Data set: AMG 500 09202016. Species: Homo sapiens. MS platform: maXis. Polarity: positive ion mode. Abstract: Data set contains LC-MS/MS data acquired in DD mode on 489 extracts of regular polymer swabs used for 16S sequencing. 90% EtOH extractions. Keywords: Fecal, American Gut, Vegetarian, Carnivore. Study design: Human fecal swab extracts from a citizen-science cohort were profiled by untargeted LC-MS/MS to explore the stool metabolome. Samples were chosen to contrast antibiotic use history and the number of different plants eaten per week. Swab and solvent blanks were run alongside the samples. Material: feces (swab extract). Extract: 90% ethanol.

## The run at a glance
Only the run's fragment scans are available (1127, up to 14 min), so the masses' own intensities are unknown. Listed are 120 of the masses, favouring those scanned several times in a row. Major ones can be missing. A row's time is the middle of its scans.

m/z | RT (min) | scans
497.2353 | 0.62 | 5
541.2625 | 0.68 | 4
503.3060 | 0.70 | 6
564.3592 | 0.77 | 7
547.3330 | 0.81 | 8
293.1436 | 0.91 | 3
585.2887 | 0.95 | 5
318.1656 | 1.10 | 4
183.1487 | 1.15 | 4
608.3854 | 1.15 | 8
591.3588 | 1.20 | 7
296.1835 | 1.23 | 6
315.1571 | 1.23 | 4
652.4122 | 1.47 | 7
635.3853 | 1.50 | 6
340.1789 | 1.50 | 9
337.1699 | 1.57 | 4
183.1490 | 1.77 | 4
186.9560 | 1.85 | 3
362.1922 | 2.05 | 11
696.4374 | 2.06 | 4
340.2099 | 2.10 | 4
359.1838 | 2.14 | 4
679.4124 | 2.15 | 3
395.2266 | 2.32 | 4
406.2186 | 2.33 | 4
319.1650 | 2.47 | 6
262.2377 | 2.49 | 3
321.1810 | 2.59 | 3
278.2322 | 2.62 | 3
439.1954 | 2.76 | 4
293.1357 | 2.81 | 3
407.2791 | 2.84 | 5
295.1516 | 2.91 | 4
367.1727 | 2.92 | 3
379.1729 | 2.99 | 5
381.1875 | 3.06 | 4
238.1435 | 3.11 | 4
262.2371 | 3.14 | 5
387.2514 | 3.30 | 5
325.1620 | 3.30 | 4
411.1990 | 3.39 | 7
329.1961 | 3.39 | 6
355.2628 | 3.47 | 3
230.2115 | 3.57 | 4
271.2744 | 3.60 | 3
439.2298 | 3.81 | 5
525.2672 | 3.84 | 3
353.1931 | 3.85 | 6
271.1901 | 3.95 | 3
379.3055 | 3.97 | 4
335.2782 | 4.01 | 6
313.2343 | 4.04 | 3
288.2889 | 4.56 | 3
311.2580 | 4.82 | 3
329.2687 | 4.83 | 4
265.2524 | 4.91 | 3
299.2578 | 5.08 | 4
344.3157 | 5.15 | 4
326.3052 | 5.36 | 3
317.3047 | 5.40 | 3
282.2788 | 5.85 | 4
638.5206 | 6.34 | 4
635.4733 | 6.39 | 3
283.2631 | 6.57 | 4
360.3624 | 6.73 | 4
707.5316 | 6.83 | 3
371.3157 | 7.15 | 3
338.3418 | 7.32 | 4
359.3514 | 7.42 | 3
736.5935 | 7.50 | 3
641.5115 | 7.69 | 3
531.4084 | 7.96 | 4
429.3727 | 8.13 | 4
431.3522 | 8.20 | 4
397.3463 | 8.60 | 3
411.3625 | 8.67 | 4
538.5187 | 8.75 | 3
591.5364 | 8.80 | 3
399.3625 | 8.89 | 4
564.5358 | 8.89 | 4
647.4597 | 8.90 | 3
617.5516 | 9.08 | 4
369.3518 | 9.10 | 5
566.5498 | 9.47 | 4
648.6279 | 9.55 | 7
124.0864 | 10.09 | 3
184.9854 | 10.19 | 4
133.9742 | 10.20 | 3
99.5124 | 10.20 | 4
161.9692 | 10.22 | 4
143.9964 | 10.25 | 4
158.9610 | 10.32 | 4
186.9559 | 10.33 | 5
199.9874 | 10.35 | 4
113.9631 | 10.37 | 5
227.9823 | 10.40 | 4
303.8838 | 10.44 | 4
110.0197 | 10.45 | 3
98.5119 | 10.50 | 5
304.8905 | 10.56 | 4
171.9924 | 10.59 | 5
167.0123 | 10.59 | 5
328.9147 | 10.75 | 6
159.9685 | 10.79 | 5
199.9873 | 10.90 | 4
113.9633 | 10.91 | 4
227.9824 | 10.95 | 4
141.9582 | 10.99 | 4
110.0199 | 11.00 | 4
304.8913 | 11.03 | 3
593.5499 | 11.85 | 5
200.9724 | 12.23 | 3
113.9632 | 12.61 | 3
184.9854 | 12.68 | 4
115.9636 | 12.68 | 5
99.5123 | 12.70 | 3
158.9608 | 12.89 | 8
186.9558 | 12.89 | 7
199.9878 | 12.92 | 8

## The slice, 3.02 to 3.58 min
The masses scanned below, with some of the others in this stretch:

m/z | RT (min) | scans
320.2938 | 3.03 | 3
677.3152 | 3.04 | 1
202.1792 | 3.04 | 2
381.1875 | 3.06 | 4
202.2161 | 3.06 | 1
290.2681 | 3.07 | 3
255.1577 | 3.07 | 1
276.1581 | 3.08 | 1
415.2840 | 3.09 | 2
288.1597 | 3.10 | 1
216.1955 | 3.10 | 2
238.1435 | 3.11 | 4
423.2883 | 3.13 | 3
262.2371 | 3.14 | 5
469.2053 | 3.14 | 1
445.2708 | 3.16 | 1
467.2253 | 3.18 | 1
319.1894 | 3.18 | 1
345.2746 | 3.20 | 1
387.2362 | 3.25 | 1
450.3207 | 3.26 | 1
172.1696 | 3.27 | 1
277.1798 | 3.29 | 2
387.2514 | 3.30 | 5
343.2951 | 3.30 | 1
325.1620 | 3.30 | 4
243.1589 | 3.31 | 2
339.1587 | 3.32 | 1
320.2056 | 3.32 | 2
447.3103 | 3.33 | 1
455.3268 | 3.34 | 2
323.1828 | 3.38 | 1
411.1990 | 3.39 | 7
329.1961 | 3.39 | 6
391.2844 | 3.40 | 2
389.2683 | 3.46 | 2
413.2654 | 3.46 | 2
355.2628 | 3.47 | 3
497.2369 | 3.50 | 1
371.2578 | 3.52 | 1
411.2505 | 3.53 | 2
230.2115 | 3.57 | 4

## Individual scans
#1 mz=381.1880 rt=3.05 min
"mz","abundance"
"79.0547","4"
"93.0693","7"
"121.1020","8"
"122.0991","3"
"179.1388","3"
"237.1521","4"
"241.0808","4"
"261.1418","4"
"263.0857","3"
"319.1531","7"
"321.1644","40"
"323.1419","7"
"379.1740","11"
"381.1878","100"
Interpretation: Best ion formula, uncertain: C18H30NaO7+. This scan alone may not settle the call. Estimated probability 0.79.
Peak assignments: 79.0547 C6H7+ | 93.0693 C7H9+ | 321.1644 C16H26NaO5+ (C2H4O2 lost) | 381.1878 precursor

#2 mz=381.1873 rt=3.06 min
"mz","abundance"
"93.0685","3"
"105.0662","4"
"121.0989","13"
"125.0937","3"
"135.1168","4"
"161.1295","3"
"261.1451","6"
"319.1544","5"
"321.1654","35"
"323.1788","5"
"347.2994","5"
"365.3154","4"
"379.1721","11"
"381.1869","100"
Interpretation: Best ion formula, uncertain: C18H30NaO7+. Estimated probability 0.77.
Peak assignments: 125.0937 C6H14NaO+ | 135.1168 C10H15+ | 261.1451 C14H22NaO3+ | 321.1654 C16H26NaO5+ (C2H4O2 lost) | 381.1869 precursor

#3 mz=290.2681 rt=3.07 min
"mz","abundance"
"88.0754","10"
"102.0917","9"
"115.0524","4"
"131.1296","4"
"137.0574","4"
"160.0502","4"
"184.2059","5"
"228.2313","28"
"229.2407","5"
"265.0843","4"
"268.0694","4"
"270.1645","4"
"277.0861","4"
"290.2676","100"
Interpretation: Best ion formula, uncertain: C16H36NO3+. Estimated probability 0.84.
Peak assignments: 88.0754 C4H10NO+ | 102.0917 C5H12NO+ | 184.2059 C12H26N+ | 228.2313 C14H30NO+ (C2H6O2 lost) | 290.2676 precursor

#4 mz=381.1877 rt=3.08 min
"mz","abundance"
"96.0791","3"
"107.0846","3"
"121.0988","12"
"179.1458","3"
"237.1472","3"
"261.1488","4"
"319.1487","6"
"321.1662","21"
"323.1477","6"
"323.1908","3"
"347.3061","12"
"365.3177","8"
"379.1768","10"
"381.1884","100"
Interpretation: Best ion formula, uncertain: C18H30NaO7+.

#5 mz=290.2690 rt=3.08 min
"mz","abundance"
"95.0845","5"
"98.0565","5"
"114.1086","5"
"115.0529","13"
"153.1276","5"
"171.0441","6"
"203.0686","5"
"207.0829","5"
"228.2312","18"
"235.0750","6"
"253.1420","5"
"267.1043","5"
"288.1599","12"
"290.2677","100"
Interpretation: Best ion formula, uncertain: C16H36NO3+.

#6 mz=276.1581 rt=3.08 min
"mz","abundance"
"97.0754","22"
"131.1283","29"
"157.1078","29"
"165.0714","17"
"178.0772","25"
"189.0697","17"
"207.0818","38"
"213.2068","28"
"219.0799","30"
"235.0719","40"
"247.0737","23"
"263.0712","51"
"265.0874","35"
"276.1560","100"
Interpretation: Low-mass fragments fit 157.1078 C6H13N4O+, 131.1283 C5H15N4+, 97.0754 C5H9N2+.

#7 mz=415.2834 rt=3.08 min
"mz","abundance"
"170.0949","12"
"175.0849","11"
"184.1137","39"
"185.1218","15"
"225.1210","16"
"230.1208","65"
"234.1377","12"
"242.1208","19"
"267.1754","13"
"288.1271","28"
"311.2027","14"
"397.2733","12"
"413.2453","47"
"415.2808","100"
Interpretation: Losses from the precursor: H2O to 397.2733.

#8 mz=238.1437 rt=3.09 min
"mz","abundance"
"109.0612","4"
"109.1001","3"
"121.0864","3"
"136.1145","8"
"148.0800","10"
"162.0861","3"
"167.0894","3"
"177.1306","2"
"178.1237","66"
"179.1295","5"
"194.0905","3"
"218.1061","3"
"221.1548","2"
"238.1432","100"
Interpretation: Ion formula C13H20NO3+; adduct and structure open. This scan alone may not settle the call.

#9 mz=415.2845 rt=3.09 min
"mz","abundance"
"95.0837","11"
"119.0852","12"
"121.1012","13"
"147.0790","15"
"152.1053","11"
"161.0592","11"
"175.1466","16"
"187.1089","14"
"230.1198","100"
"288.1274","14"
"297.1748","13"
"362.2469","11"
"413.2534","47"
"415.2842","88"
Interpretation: Best ion formula, uncertain: C26H39O4+. Much of the strong signal is not assigned to this ion.

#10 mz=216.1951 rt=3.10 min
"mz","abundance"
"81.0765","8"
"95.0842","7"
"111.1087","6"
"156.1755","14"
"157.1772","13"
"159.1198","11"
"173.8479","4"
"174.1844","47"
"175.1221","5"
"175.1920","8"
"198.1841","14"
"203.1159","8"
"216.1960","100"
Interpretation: Ion formula C12H26NO2+; adduct and structure open. This scan alone may not settle the call.

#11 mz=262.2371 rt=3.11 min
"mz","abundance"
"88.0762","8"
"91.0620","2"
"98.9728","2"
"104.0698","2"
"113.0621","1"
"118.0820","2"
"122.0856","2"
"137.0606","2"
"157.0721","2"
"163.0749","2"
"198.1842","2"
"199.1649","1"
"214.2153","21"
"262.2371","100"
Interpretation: Best ion formula, uncertain: C14H32NO3+. Estimated probability 0.55.
Peak assignments: 88.0762 C4H10NO+ | 104.0698 C4H10NO2+ | 198.1842 C12H24NO+ | 214.2153 C13H28NO+ (CH4O2 lost) | 262.2371 precursor

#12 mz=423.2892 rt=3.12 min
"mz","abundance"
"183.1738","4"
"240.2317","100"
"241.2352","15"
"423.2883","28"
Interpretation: [M+H]+ of C20H42N2O5S; probably CCCCCCCCCCCC(=O)NCCC[N+](C)(C)CC(O)CS(=O)(=O)[O-] or a near isomer. Estimated probability 0.77. Class: Fatty Acyls.
Peak assignments: 240.2317 C15H30NO+ | 423.2883 precursor

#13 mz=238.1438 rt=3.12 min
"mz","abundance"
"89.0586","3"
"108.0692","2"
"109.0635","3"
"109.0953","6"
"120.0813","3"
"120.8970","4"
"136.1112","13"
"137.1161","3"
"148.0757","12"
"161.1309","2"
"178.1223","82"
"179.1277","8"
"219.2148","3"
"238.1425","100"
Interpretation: Ion C13H20NO3+, likely [M+H]+ of C13H19NO3; structure open. This scan alone may not settle the call. Estimated probability 0.83.
Peak assignments: 136.1112 C9H14N+ | 148.0757 C9H10NO+ (C4H10O2 lost) | 178.1223 C11H16NO+ (C2H4O2 lost) | 238.1425 precursor

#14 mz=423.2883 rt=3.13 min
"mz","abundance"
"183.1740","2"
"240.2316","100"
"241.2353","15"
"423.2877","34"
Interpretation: [M+H]+ of C20H42N2O5S; probably CCCCCCCCCCCC(=O)NCCC[N+](C)(C)CC(O)CS(=O)(=O)[O-] or a near isomer. Estimated probability 0.77.
Peak assignments: 240.2316 C15H30NO+ | 423.2877 precursor

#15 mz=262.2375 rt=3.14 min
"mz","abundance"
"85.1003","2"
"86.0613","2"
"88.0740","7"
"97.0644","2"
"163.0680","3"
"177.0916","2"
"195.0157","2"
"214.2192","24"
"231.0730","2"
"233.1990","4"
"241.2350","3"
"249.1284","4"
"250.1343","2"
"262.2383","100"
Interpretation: Best ion formula, uncertain: C14H32NO3+. This scan alone may not settle the call.

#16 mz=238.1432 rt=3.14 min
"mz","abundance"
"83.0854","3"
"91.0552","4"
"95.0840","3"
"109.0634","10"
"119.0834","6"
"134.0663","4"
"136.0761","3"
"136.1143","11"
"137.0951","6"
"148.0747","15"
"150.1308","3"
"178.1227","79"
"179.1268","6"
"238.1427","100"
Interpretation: Ion C13H20NO3+, likely [M+H]+ of C13H19NO3; structure open. This scan alone may not settle the call. Estimated probability 0.83.
Peak assignments: 109.0634 C7H9O+ | 137.0951 C9H13O+ | 148.0747 C9H10NO+ (C4H10O2 lost) | 178.1227 C11H16NO+ (C2H4O2 lost) | 238.1427 precursor

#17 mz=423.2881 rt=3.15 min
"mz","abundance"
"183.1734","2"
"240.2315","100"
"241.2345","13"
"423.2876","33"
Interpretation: [M+H]+ of C20H42N2O5S; probably CCCCCCCCCCCC(=O)NCCC[N+](C)(C)CC(O)CS(=O)(=O)[O-] or a near isomer. Estimated probability 0.77.
Peak assignments: 240.2315 C15H30NO+ | 423.2876 precursor

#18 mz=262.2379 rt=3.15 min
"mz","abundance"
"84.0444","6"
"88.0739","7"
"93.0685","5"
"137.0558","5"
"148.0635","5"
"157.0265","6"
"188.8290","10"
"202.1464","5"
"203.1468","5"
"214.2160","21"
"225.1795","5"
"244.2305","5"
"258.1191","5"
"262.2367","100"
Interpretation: Best ion formula, uncertain: C14H32NO3+.

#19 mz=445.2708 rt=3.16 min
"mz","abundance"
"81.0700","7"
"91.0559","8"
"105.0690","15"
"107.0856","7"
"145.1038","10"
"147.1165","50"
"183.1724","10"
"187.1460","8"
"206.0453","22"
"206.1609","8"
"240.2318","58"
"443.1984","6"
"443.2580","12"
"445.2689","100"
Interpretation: Elutes with scan 12, and the two masses fit one molecule, C20H42N2O5S, as [M+H]+ there and [M+Na]+ here. [M+Na]+ of C20H42N2O5S; probably CCCCCCCCCCCC(=O)NCCC[N+](C)(C)CC(O)CS(=O)(=O)[O-] or a near isomer. This ion alone may not settle the call. Estimated probability 0.71.
Peak assignments: 81.0700 C6H9+ | 105.0690 C8H9+ | 107.0856 C8H11+ | 145.1038 C8H17S+ | 147.1165 C11H15+ | 240.2318 C15H30NO+ | 445.2689 precursor

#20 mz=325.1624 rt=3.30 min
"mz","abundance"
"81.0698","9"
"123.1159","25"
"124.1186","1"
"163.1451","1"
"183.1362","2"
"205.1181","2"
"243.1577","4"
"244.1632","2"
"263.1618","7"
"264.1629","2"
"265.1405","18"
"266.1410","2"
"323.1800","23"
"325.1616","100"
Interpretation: Ion C15H26NaO6+, likely [M+Na]+ of C15H26O6; structure open. Estimated probability 0.98.
Candidates for C15H26O6 [M+Na]+, with the chance of each: 2,2-bis(acetyloxymethyl)heptyl acetate, CCCCCC(COC(C)=O)(COC(C)=O)COC(C)=O, p=0.08 | (3,6-diacetyloxy-2,4-dimethylheptyl) acetate, CC(=O)OCC(C)C(OC(C)=O)C(C)CC(C)OC(C)=O, p=0.08 | none of these, p=0.84
Peak assignments: 81.0698 C6H9+ | 123.1159 C9H15+ | 205.1181 C11H18NaO2+ | 243.1577 C13H23O4+ (C2H3NaO2 lost) | 263.1618 C14H24NaO3+ (CH2O3 lost) | 265.1405 C13H22NaO4+ (C2H4O2 lost) | 325.1616 precursor

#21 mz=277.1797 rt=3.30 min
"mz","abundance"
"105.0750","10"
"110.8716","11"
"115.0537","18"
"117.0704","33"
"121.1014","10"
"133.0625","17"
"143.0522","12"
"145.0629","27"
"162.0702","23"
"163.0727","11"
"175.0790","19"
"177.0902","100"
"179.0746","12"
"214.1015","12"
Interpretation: Ion formula C17H25O3+; adduct and structure open. Estimated probability 1.00.
Peak assignments: 115.0537 C9H7+ | 117.0704 C9H9+ | 121.1014 C9H13+ | 177.0902 C11H13O2+

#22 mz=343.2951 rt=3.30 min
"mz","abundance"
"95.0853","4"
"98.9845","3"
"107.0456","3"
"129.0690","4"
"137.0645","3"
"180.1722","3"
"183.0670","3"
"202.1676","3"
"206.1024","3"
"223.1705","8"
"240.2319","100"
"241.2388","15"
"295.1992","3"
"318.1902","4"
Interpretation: Ion formula C19H39N2O3+; adduct and structure open. Estimated probability 0.99. Class: Carboxylic acids and derivatives.
Peak assignments: 240.2319 C15H30NO+

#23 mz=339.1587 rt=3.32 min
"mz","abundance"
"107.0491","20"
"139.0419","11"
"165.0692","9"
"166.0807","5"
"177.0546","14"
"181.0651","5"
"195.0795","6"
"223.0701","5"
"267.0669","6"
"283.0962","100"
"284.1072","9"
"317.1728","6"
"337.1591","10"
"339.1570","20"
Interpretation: Ion formula C21H23O4+; adduct and structure open. Estimated probability 0.96.
Peak assignments: 107.0491 C7H7O+ | 165.0692 C13H9+ | 177.0546 C10H9O3+ | 181.0651 C13H9O+ | 195.0795 C14H11O+ | 283.0962 C17H15O4+ (C4H8 lost) | 339.1570 precursor

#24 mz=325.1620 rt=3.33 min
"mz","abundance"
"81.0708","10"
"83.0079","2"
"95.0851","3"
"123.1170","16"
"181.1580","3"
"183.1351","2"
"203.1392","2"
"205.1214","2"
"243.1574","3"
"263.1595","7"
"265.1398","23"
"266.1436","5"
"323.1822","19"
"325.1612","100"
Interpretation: Ion C15H26NaO6+, likely [M+Na]+ of C15H26O6; structure open. Estimated probability 0.96.
Candidates for C15H26O6 [M+Na]+, with the chance of each: 2,2-bis(acetyloxymethyl)heptyl acetate, CCCCCC(COC(C)=O)(COC(C)=O)COC(C)=O, p=0.08 | (3,6-diacetyloxy-2,4-dimethylheptyl) acetate, CC(=O)OCC(C)C(OC(C)=O)C(C)CC(C)OC(C)=O, p=0.08 | none of these, p=0.84
Peak assignments: 95.0851 C7H11+ | 123.1170 C9H15+ | 181.1580 C12H21O+ | 183.1351 C9H20NaO2+ | 203.1392 C12H20NaO+ | 205.1214 C13H17O2+ | 243.1574 C13H23O4+ (C2H3NaO2 lost) | 263.1595 C14H24NaO3+ (CH2O3 lost) | 265.1398 C13H22NaO4+ (C2H4O2 lost) | 325.1612 precursor

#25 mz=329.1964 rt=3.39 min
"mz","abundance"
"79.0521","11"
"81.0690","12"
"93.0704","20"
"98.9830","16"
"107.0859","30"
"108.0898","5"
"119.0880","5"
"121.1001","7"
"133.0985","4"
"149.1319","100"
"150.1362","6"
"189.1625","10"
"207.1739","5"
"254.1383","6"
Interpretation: Ion C17H29O6+, likely [M+H]+ of C17H28O6; structure open. Estimated probability 0.93.
Peak assignments: 81.0690 C6H9+ | 93.0704 C7H9+ | 107.0859 C8H11+ | 121.1001 C9H13+ | 149.1319 C11H17+ | 189.1625 C14H21+ | 207.1739 C14H23O+

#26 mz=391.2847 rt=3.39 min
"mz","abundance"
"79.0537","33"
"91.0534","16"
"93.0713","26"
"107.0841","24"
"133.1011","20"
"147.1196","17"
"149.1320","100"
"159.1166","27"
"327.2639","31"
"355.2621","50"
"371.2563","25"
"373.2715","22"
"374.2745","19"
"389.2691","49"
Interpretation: Ion formula C24H39O4+; adduct and structure open. Estimated probability 0.99.
Peak assignments: 79.0537 C6H7+ | 91.0534 C7H7+ | 133.1011 C10H13+ | 149.1320 C11H17+ | 159.1166 C12H15+ | 355.2621 C24H35O2+ (2 H2O lost) | 373.2715 C24H37O3+ (H2O lost)

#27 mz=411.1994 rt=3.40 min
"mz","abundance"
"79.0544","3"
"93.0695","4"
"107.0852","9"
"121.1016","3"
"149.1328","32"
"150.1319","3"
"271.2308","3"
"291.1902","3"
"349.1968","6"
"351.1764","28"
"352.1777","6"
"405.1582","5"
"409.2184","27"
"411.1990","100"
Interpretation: Ion C19H32NaO8+, likely [M+Na]+ of C19H32O8; structure open. Estimated probability 0.95.
Peak assignments: 79.0544 C6H7+ | 93.0695 C7H9+ | 107.0852 C8H11+ | 121.1016 C9H13+ | 149.1328 C11H17+ | 349.1968 C18H30NaO5+ (CH2O3 lost) | 351.1764 C17H28NaO6+ (C2H4O2 lost) | 411.1990 precursor

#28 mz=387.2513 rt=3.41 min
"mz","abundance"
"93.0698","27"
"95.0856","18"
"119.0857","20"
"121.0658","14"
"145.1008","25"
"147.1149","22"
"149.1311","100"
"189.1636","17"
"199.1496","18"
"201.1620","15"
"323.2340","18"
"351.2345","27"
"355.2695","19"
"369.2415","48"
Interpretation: Ion formula C24H35O4+; adduct and structure open. Estimated probability 0.99. Class: Steroids and steroid derivatives.
Peak assignments: 93.0698 C7H9+ | 95.0856 C7H11+ | 119.0857 C9H11+ | 145.1008 C11H13+ | 149.1311 C11H17+ | 189.1636 C14H21+ | 201.1620 C15H21+ | 323.2340 C23H31O+ (CH2O2 + H2O lost) | 369.2415 C24H33O3+ (H2O lost)

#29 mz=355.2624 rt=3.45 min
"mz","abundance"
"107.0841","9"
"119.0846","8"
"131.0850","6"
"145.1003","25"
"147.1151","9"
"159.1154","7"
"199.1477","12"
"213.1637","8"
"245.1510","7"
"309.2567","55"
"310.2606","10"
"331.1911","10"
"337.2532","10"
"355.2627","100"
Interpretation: Ion formula C24H35O2+; adduct and structure open. Estimated probability 1.00.
Peak assignments: 119.0846 C9H11+ | 131.0850 C10H11+ | 145.1003 C11H13+ | 159.1154 C12H15+ | 199.1477 C15H19+ | 213.1637 C16H21+ | 309.2567 C23H33+ (CH2O2 lost) | 337.2532 C24H33O+ (H2O lost) | 355.2627 precursor

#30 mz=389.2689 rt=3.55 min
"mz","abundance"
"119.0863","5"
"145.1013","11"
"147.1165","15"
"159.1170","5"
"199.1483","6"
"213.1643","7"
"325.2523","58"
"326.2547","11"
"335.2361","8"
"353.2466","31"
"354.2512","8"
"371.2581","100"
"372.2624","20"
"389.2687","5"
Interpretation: Ion formula C24H37O4+; adduct and structure open. Estimated probability 1.00.
Peak assignments: 145.1013 C11H13+ | 147.1165 C11H15+ | 159.1170 C12H15+ | 199.1483 C15H19+ | 213.1643 C16H21+ | 325.2523 C23H33O+ (CH2O2 + H2O lost) | 335.2361 C24H31O+ (3 H2O lost) | 353.2466 C24H33O2+ (2 H2O lost) | 371.2581 C24H35O3+ (H2O lost) | 389.2687 precursor

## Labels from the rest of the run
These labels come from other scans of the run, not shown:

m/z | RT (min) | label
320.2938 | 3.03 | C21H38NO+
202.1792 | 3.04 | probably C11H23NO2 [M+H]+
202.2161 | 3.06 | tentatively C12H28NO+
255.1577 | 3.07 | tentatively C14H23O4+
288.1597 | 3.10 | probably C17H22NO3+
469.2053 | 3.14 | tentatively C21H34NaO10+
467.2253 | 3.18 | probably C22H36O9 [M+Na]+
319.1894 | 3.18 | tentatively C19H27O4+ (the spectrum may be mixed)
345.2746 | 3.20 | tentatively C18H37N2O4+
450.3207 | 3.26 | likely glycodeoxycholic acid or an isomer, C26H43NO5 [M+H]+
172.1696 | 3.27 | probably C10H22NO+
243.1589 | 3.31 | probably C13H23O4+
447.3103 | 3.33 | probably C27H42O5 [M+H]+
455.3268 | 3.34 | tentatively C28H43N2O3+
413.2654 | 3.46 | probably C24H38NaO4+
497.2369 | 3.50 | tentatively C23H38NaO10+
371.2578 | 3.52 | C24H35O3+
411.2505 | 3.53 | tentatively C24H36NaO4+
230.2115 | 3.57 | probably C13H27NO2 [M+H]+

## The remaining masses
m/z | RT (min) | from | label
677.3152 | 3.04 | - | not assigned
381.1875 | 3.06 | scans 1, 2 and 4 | tentatively C18H30NaO7+
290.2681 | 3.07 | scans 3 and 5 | tentatively C16H36NO3+
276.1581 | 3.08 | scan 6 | not assigned
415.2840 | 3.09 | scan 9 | tentatively C26H39O4+ (the spectrum may be mixed)
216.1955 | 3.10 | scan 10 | probably C12H26NO2+
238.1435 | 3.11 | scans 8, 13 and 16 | probably C13H19NO3 [M+H]+
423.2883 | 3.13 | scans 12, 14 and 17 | likely CCCCCCCCCCCC(=O)NCCC[N+](C)(C)CC(O)CS(=O)(=O)[O-] or an isomer, C20H42N2O5S [M+H]+, usually a lab contaminant
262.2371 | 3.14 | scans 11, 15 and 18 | tentatively C14H32NO3+
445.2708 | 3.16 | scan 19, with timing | probably [M+Na]+ of the molecule that gives 423.2883 (C20H42N2O5S), usually a lab contaminant
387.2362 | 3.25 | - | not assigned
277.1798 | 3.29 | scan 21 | C17H25O3+
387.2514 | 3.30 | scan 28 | C24H35O4+
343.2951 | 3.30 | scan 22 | C19H39N2O3+
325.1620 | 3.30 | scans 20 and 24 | probably C15H26O6 [M+Na]+
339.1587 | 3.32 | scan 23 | C21H23O4+
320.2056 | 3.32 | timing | probably [M+NH4]+ of the molecule that gives 325.1620 (C15H26O6)
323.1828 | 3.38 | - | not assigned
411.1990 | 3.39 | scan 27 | probably C19H32O8 [M+Na]+
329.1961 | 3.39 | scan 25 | probably C17H28O6 [M+H]+
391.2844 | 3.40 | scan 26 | C24H39O4+
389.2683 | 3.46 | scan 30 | C24H37O4+
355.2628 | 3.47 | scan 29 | C24H35O2+

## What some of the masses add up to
- At 3.13 min, 2 masses probably come from one molecule, likely CCCCCCCCCCCC(=O)NCCC[N+](C)(C)CC(O)CS(=O)(=O)[O-] or an isomer (C20H42N2O5S), usually a lab contaminant: 423.2883 [M+H]+ and 445.2708 [M+Na]+.
- At 3.30 min, 2 masses probably come from one molecule, C15H26O6: 325.1620 [M+Na]+ and 320.2056 [M+NH4]+.